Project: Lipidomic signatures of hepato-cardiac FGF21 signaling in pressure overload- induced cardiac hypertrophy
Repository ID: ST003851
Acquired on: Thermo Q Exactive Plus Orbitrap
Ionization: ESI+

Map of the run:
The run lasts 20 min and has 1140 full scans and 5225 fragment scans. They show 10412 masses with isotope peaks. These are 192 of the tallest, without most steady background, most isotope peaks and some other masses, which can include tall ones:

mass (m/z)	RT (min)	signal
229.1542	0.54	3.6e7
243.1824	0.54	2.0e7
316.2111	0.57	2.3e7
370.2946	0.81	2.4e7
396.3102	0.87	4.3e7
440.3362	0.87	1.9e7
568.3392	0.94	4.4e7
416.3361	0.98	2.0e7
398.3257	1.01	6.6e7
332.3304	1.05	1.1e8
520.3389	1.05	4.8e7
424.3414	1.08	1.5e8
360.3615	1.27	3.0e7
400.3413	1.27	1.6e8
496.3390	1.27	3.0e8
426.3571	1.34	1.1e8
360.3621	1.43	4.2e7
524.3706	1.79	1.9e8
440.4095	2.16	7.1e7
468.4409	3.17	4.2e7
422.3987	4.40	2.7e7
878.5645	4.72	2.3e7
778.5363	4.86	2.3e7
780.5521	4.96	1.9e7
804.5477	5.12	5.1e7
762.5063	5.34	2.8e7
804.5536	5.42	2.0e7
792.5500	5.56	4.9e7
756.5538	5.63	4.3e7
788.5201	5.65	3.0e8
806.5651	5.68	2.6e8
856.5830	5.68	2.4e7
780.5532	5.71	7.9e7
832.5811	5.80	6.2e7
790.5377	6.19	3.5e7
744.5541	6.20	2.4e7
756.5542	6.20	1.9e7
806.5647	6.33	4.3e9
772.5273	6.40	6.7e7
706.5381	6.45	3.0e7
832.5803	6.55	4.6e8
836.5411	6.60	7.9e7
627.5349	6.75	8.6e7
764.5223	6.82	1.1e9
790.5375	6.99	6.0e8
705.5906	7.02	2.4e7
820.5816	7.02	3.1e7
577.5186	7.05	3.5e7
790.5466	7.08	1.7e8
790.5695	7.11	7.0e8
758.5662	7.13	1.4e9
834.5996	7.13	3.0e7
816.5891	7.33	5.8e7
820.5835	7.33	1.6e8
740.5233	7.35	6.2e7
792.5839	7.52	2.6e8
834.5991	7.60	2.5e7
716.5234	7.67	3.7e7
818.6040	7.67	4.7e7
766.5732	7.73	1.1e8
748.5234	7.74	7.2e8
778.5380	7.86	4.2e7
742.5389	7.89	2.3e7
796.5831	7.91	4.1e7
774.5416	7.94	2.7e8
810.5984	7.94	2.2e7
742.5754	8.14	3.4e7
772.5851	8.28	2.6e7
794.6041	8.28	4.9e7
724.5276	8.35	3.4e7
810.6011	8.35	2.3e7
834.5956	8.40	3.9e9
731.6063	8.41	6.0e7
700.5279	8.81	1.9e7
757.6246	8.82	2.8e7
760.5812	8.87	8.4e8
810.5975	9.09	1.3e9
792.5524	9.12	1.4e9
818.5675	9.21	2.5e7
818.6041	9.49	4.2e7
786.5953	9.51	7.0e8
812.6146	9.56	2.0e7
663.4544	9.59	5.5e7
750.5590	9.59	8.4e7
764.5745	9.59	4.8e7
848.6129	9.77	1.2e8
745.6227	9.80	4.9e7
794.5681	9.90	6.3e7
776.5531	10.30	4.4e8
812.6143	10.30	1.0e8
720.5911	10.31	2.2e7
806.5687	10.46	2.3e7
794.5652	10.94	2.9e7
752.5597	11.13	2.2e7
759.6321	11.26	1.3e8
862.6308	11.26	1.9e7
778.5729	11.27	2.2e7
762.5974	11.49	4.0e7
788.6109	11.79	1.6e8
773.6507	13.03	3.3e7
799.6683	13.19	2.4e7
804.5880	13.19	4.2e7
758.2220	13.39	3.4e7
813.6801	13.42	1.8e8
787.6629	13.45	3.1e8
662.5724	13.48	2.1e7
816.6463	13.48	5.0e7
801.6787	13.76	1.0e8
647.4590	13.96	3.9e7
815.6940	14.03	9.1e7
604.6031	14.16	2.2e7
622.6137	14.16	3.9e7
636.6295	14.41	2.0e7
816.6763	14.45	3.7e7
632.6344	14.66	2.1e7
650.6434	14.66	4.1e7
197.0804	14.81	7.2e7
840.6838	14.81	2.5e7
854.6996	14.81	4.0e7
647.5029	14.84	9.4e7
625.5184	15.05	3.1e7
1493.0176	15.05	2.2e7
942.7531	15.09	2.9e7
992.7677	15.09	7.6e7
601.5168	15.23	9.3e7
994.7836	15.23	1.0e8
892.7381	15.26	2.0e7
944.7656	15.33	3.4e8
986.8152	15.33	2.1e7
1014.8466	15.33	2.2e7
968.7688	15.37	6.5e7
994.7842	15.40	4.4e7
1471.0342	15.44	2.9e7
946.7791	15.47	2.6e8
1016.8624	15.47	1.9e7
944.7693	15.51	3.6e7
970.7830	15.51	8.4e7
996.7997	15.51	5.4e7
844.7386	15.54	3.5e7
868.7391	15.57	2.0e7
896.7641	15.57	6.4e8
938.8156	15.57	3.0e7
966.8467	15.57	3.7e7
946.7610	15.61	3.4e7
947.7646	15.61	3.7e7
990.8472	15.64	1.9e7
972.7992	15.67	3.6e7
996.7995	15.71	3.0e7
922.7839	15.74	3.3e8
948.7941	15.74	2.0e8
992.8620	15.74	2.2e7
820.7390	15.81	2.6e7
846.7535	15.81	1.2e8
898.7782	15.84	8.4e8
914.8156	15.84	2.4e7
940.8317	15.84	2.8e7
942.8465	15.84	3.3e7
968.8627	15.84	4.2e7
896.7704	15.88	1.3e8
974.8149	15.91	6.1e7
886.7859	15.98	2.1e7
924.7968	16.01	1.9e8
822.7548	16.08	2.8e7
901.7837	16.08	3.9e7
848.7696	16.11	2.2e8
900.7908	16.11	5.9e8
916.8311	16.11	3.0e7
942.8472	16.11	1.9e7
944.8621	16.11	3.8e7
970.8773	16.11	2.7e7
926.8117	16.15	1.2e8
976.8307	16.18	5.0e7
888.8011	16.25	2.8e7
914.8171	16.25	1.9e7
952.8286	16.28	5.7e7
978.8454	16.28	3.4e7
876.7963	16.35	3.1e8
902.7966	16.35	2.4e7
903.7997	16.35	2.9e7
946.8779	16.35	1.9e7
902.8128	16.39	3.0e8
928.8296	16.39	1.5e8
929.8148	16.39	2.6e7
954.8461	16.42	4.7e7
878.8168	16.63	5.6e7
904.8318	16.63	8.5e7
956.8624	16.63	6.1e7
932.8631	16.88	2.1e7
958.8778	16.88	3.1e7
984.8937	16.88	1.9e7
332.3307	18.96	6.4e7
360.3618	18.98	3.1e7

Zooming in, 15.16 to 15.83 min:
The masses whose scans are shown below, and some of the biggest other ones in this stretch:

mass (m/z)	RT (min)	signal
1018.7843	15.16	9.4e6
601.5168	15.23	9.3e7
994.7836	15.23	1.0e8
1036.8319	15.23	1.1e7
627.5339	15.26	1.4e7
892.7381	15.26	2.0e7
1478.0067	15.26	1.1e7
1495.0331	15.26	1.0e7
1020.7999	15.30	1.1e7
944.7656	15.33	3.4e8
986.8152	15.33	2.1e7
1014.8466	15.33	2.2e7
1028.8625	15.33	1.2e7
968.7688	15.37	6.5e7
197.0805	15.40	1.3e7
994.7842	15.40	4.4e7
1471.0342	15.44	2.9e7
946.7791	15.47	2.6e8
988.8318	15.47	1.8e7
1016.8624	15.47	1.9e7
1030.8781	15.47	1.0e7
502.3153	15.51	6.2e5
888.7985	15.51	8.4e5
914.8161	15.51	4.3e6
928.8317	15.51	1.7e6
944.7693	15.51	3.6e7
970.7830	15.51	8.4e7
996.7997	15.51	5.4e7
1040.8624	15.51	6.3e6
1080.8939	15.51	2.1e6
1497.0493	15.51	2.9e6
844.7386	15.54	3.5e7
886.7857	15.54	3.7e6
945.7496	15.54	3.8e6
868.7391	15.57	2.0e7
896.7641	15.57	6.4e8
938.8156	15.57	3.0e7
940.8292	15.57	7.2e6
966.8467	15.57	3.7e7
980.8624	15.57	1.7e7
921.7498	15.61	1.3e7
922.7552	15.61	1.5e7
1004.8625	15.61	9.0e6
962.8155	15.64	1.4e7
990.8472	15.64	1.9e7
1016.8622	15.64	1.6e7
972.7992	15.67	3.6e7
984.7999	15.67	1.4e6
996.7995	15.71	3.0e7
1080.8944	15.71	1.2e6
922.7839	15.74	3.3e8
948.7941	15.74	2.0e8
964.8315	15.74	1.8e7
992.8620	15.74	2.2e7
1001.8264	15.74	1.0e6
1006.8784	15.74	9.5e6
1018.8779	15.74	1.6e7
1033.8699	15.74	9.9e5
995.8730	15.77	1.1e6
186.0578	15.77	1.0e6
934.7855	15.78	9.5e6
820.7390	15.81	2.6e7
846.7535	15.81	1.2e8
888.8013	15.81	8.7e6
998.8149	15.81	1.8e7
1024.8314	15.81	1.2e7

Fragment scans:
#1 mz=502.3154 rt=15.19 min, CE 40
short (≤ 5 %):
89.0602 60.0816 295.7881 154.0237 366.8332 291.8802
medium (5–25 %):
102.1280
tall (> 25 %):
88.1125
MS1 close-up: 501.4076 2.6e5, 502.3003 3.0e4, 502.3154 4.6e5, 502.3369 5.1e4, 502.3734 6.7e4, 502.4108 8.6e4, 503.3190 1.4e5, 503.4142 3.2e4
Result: By mass alone: 102.1280 C6H16N+, 88.1125 C5H14N+. Tentative formulas, best first: C29H44NO6+, score 0.70. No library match.

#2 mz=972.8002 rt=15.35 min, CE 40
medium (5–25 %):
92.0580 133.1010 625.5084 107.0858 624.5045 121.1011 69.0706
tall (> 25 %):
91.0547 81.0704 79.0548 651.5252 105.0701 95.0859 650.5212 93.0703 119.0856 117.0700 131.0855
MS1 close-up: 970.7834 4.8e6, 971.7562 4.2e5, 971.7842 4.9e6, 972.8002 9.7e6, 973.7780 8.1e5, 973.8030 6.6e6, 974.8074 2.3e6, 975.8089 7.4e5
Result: Fragments: 91.0547 C7H7+, 81.0704 C6H9+, 79.0548 C6H7+. Ion formula probably C63H106NO6+. Confidence 0.86.

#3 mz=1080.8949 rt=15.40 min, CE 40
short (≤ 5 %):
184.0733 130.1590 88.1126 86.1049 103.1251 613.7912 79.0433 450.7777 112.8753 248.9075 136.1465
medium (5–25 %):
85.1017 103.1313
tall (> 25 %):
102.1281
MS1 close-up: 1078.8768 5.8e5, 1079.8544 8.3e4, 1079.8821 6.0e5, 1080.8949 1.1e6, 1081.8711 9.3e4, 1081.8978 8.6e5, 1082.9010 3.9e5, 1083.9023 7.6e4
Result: By mass alone: 102.1281 C6H16N+, 85.1017 C6H13+. Formula: undetermined. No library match.

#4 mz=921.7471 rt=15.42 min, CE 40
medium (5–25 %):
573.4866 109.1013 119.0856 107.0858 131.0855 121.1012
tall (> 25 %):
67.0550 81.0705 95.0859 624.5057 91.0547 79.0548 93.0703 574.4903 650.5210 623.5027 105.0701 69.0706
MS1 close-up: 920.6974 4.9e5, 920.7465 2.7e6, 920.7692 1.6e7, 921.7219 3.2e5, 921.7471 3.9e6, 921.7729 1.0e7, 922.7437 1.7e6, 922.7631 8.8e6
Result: Ion formula probably C57H102NaO7+. The spectrum may be mixed.

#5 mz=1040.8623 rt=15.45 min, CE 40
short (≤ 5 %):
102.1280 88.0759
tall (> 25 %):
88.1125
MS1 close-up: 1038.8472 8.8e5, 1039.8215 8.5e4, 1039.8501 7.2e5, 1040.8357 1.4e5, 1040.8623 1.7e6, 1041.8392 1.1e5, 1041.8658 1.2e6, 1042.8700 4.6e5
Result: Ion formula probably C68H114NO6+. Confidence 0.51.

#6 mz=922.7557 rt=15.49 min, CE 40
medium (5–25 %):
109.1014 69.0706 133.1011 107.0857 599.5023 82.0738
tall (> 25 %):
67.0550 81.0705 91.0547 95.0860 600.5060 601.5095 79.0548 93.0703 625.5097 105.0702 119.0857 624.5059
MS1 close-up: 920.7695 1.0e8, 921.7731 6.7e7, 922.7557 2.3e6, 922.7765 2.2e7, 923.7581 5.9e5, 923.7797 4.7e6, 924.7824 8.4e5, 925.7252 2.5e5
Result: By mass alone: 95.0860 C7H11+, 91.0547 C7H7+, 81.0705 C6H9+, 79.0548 C6H7+, 67.0550 C5H7+. Often a marker: 91.0547 (benzyl or tropylium); isomers are possible. Formula: undetermined. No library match. The spectrum may be mixed.

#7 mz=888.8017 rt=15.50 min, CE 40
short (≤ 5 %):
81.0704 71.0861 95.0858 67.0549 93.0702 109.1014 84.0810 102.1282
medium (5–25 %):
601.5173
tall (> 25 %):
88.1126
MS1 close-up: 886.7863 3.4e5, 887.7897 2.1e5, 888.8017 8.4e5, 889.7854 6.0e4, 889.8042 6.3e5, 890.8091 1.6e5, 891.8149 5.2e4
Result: Ion formula probably C56H106NO6+. Confidence 0.83. Class: Glycerolipids.

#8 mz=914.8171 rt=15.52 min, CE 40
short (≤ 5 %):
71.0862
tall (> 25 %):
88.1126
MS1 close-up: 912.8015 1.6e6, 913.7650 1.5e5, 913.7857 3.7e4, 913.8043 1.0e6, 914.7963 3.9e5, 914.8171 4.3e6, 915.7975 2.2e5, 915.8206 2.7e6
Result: Ion formula probably C58H108NO6+. Confidence 0.79.

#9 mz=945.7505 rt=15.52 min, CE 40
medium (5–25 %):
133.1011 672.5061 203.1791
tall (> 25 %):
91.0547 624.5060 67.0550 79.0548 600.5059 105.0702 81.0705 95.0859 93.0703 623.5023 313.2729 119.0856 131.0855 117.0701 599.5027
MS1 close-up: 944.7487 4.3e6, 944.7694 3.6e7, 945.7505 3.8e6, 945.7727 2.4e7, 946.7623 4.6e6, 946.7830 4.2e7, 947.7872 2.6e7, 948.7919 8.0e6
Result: By mass alone: 105.0702 C8H9+, 91.0547 C7H7+, 81.0705 C6H9+, 79.0548 C6H7+, 67.0550 C5H7+. Often a marker: 91.0547 (benzyl or tropylium); isomers are possible. Formula: undetermined. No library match. The spectrum may be mixed.

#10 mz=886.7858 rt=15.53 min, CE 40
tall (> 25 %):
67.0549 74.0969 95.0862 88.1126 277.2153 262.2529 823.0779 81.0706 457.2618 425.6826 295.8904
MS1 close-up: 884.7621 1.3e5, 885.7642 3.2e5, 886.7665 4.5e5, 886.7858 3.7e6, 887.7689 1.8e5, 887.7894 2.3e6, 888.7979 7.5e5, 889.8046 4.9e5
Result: Composition C56H104NO6+; not identified further. Confidence 0.92.

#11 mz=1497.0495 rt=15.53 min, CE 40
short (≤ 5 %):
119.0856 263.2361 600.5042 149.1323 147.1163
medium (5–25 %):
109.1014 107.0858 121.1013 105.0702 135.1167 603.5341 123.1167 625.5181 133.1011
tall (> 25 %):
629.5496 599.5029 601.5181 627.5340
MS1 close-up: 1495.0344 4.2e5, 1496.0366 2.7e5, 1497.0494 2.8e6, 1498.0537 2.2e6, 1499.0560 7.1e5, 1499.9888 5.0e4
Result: Composition C83H152NO17P2+; not identified further. Some main peaks are unassigned, so the spectrum may be mixed.

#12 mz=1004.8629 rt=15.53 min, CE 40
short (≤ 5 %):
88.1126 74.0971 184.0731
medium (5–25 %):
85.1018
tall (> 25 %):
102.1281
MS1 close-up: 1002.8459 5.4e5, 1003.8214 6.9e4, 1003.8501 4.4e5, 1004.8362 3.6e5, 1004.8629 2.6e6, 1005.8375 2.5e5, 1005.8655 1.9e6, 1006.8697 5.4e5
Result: Ion formula probably C65H114NO6+. Confidence 0.80. Class: Glycerolipids.

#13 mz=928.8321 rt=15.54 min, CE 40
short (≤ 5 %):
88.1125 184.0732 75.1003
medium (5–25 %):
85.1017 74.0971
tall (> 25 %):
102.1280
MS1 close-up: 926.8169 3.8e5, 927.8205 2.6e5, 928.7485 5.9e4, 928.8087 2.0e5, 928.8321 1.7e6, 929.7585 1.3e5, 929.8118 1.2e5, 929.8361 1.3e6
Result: Ion formula probably C59H110NO6+. This scan alone may not settle the call. Confidence 0.86.

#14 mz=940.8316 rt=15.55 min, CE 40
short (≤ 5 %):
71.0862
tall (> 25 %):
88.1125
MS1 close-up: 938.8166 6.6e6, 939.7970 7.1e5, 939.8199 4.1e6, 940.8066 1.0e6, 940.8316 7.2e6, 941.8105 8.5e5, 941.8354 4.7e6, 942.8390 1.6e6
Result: Ion formula probably C60H110NO6+. Confidence 0.85. Class: Glycerolipids.

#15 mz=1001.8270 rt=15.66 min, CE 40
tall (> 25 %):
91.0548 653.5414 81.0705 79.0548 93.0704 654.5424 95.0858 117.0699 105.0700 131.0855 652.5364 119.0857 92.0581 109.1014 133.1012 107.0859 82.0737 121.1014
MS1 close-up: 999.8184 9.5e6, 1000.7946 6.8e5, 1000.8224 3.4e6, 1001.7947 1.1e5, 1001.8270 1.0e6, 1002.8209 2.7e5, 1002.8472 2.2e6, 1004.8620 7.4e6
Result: Composition C64H109N2O6+; not identified further. This ion alone may not settle the call. Confidence 0.97.

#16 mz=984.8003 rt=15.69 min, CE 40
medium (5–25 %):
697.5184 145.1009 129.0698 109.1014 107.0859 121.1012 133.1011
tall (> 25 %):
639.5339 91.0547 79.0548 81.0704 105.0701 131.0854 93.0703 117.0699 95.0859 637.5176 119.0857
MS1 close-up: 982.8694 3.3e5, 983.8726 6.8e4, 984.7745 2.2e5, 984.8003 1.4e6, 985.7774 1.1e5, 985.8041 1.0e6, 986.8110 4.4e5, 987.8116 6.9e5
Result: Assigned ions: 639.5339 C42H71O4+, 91.0547 C7H7+, 79.0548 C6H7+. Ion C64H106NO6+, likely [M+NH4]+ of C64H102O6; structure open. Confidence 0.99. Class: Glycerolipids.

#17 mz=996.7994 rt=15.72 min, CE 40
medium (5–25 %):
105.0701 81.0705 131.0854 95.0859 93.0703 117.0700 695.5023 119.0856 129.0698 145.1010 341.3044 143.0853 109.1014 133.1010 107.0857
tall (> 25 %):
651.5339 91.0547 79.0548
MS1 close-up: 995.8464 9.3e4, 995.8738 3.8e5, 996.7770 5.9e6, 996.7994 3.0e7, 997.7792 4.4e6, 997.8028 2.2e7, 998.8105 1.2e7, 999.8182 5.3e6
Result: Composition C63H107NNaO6+; not identified further. This ion alone may not settle the call. Confidence 0.97.

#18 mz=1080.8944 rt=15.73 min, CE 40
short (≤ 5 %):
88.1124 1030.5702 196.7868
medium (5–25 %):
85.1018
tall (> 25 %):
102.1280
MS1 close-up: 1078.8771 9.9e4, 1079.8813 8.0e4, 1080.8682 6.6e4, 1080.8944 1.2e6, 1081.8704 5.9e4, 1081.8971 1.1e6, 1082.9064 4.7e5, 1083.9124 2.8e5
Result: By mass alone: 102.1280 C6H16N+, 85.1018 C6H13+. Formula: undetermined. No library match.

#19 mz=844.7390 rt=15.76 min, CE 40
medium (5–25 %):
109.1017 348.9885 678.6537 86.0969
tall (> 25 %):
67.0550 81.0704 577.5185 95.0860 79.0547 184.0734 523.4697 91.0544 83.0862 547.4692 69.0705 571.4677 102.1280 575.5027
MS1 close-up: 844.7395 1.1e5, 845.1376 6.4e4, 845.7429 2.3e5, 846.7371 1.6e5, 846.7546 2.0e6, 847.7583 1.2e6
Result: By mass alone: 95.0860 C7H11+, 91.0544 C7H7+, 81.0704 C6H9+, 79.0547 C6H7+, 67.0550 C5H7+. Often a marker: 91.0544 (benzyl or tropylium); isomers are possible. Formula: undetermined. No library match.

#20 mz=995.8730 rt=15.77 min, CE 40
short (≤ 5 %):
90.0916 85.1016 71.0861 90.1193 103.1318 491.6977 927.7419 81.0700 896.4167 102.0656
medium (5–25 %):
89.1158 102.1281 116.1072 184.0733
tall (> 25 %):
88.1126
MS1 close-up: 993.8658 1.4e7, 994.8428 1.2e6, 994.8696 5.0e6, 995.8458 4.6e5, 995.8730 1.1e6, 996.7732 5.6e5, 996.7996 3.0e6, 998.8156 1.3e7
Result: Composition C63H115N2O6+; not identified further. This ion alone may not settle the call. Confidence 0.92.

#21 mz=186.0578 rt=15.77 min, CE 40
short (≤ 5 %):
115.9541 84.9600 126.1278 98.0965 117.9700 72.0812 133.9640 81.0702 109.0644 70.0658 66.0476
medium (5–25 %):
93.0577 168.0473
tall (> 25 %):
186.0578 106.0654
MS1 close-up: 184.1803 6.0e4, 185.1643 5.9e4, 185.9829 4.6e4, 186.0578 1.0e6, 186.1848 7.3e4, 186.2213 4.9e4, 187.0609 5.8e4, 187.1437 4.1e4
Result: Mass differences fit H2O to 168.0473. Ion formula probably C8H12NO2S+. This spectrum alone may not be enough to confirm it. Confidence 0.84.

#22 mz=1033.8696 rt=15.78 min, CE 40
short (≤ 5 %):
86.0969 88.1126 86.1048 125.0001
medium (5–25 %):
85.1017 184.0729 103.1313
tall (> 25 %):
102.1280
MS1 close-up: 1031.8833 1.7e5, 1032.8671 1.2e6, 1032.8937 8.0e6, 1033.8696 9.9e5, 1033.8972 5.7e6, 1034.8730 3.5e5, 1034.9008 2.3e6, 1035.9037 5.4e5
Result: By mass alone: 102.1280 C6H16N+, 85.1017 C6H13+. Formula: undetermined. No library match. The spectrum may be mixed.

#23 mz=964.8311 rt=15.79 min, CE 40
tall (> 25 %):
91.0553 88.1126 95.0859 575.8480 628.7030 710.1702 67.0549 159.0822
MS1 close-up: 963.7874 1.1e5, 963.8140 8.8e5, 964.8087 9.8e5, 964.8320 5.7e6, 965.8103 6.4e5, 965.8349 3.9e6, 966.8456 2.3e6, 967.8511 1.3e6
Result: Peaks explained: 95.0859 C7H11+, 91.0553 C7H7+, 67.0549 C5H7+. Composition C62H110NO6+; not identified further. Confidence 0.93. Class: Glycerolipids.

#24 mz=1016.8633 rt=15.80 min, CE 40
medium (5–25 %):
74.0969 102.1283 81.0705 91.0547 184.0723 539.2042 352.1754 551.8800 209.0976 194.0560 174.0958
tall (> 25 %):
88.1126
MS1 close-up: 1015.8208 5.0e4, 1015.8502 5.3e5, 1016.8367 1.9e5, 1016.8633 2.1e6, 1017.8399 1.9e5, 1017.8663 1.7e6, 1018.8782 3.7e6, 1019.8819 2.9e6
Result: Fragments: 352.1754 C18H26NO6+, 209.0976 C15H13O+, 91.0547 C7H7+, 81.0705 C6H9+. Ion formula probably C66H114NO6+. Confidence 0.55.

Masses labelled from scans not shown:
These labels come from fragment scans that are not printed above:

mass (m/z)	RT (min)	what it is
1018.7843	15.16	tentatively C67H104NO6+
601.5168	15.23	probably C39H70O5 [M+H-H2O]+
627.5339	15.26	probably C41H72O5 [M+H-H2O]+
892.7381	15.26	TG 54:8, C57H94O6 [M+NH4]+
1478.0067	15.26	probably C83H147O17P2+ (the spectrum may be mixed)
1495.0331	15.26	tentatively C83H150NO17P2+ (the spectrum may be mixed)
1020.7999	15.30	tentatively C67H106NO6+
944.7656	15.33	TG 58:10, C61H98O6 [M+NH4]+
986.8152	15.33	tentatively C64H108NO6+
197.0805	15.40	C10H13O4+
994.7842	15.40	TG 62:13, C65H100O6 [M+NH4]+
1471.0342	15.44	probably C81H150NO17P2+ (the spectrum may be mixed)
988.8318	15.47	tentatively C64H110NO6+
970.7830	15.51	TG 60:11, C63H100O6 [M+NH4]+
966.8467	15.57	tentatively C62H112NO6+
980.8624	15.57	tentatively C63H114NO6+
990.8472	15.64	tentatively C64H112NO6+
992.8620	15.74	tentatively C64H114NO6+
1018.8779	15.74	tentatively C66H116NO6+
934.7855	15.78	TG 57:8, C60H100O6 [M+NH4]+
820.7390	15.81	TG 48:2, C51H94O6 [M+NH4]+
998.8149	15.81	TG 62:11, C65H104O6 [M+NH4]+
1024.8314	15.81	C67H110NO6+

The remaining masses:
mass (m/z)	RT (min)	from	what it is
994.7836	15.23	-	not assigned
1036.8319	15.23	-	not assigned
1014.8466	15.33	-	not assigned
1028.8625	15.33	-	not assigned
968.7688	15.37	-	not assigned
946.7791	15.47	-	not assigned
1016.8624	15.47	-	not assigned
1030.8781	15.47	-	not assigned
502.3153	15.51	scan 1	not assigned
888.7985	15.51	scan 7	tentatively C56H106NO6+
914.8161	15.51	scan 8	tentatively C58H108NO6+
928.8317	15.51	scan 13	tentatively C59H110NO6+
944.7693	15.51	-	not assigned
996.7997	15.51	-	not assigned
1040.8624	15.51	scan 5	tentatively C68H114NO6+
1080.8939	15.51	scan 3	not assigned
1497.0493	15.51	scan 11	probably C83H152NO17P2+ (the spectrum may be mixed)
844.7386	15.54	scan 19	not assigned
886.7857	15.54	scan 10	C56H104NO6+
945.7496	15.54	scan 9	not assigned
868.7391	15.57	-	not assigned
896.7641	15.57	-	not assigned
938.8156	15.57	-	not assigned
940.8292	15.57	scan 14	tentatively C60H110NO6+
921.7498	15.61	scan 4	tentatively C57H102NaO7+ (the spectrum may be mixed)
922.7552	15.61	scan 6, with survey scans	probably an isotope peak of 920.7664
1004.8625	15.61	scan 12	tentatively C65H114NO6+
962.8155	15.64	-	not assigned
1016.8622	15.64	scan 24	tentatively C66H114NO6+
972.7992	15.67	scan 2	tentatively C63H106NO6+
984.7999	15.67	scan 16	probably C64H102O6 [M+NH4]+
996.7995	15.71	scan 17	probably C63H107NNaO6+
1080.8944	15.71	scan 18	not assigned
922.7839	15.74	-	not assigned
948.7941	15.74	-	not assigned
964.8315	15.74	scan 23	C62H110NO6+
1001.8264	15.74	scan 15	probably C64H109N2O6+
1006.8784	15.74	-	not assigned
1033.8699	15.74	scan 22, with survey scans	probably an isotope peak of 1032.8668
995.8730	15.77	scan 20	probably C63H115N2O6+
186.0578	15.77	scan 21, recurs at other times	tentatively C8H12NO2S+ (perhaps background, or a peak's tail)
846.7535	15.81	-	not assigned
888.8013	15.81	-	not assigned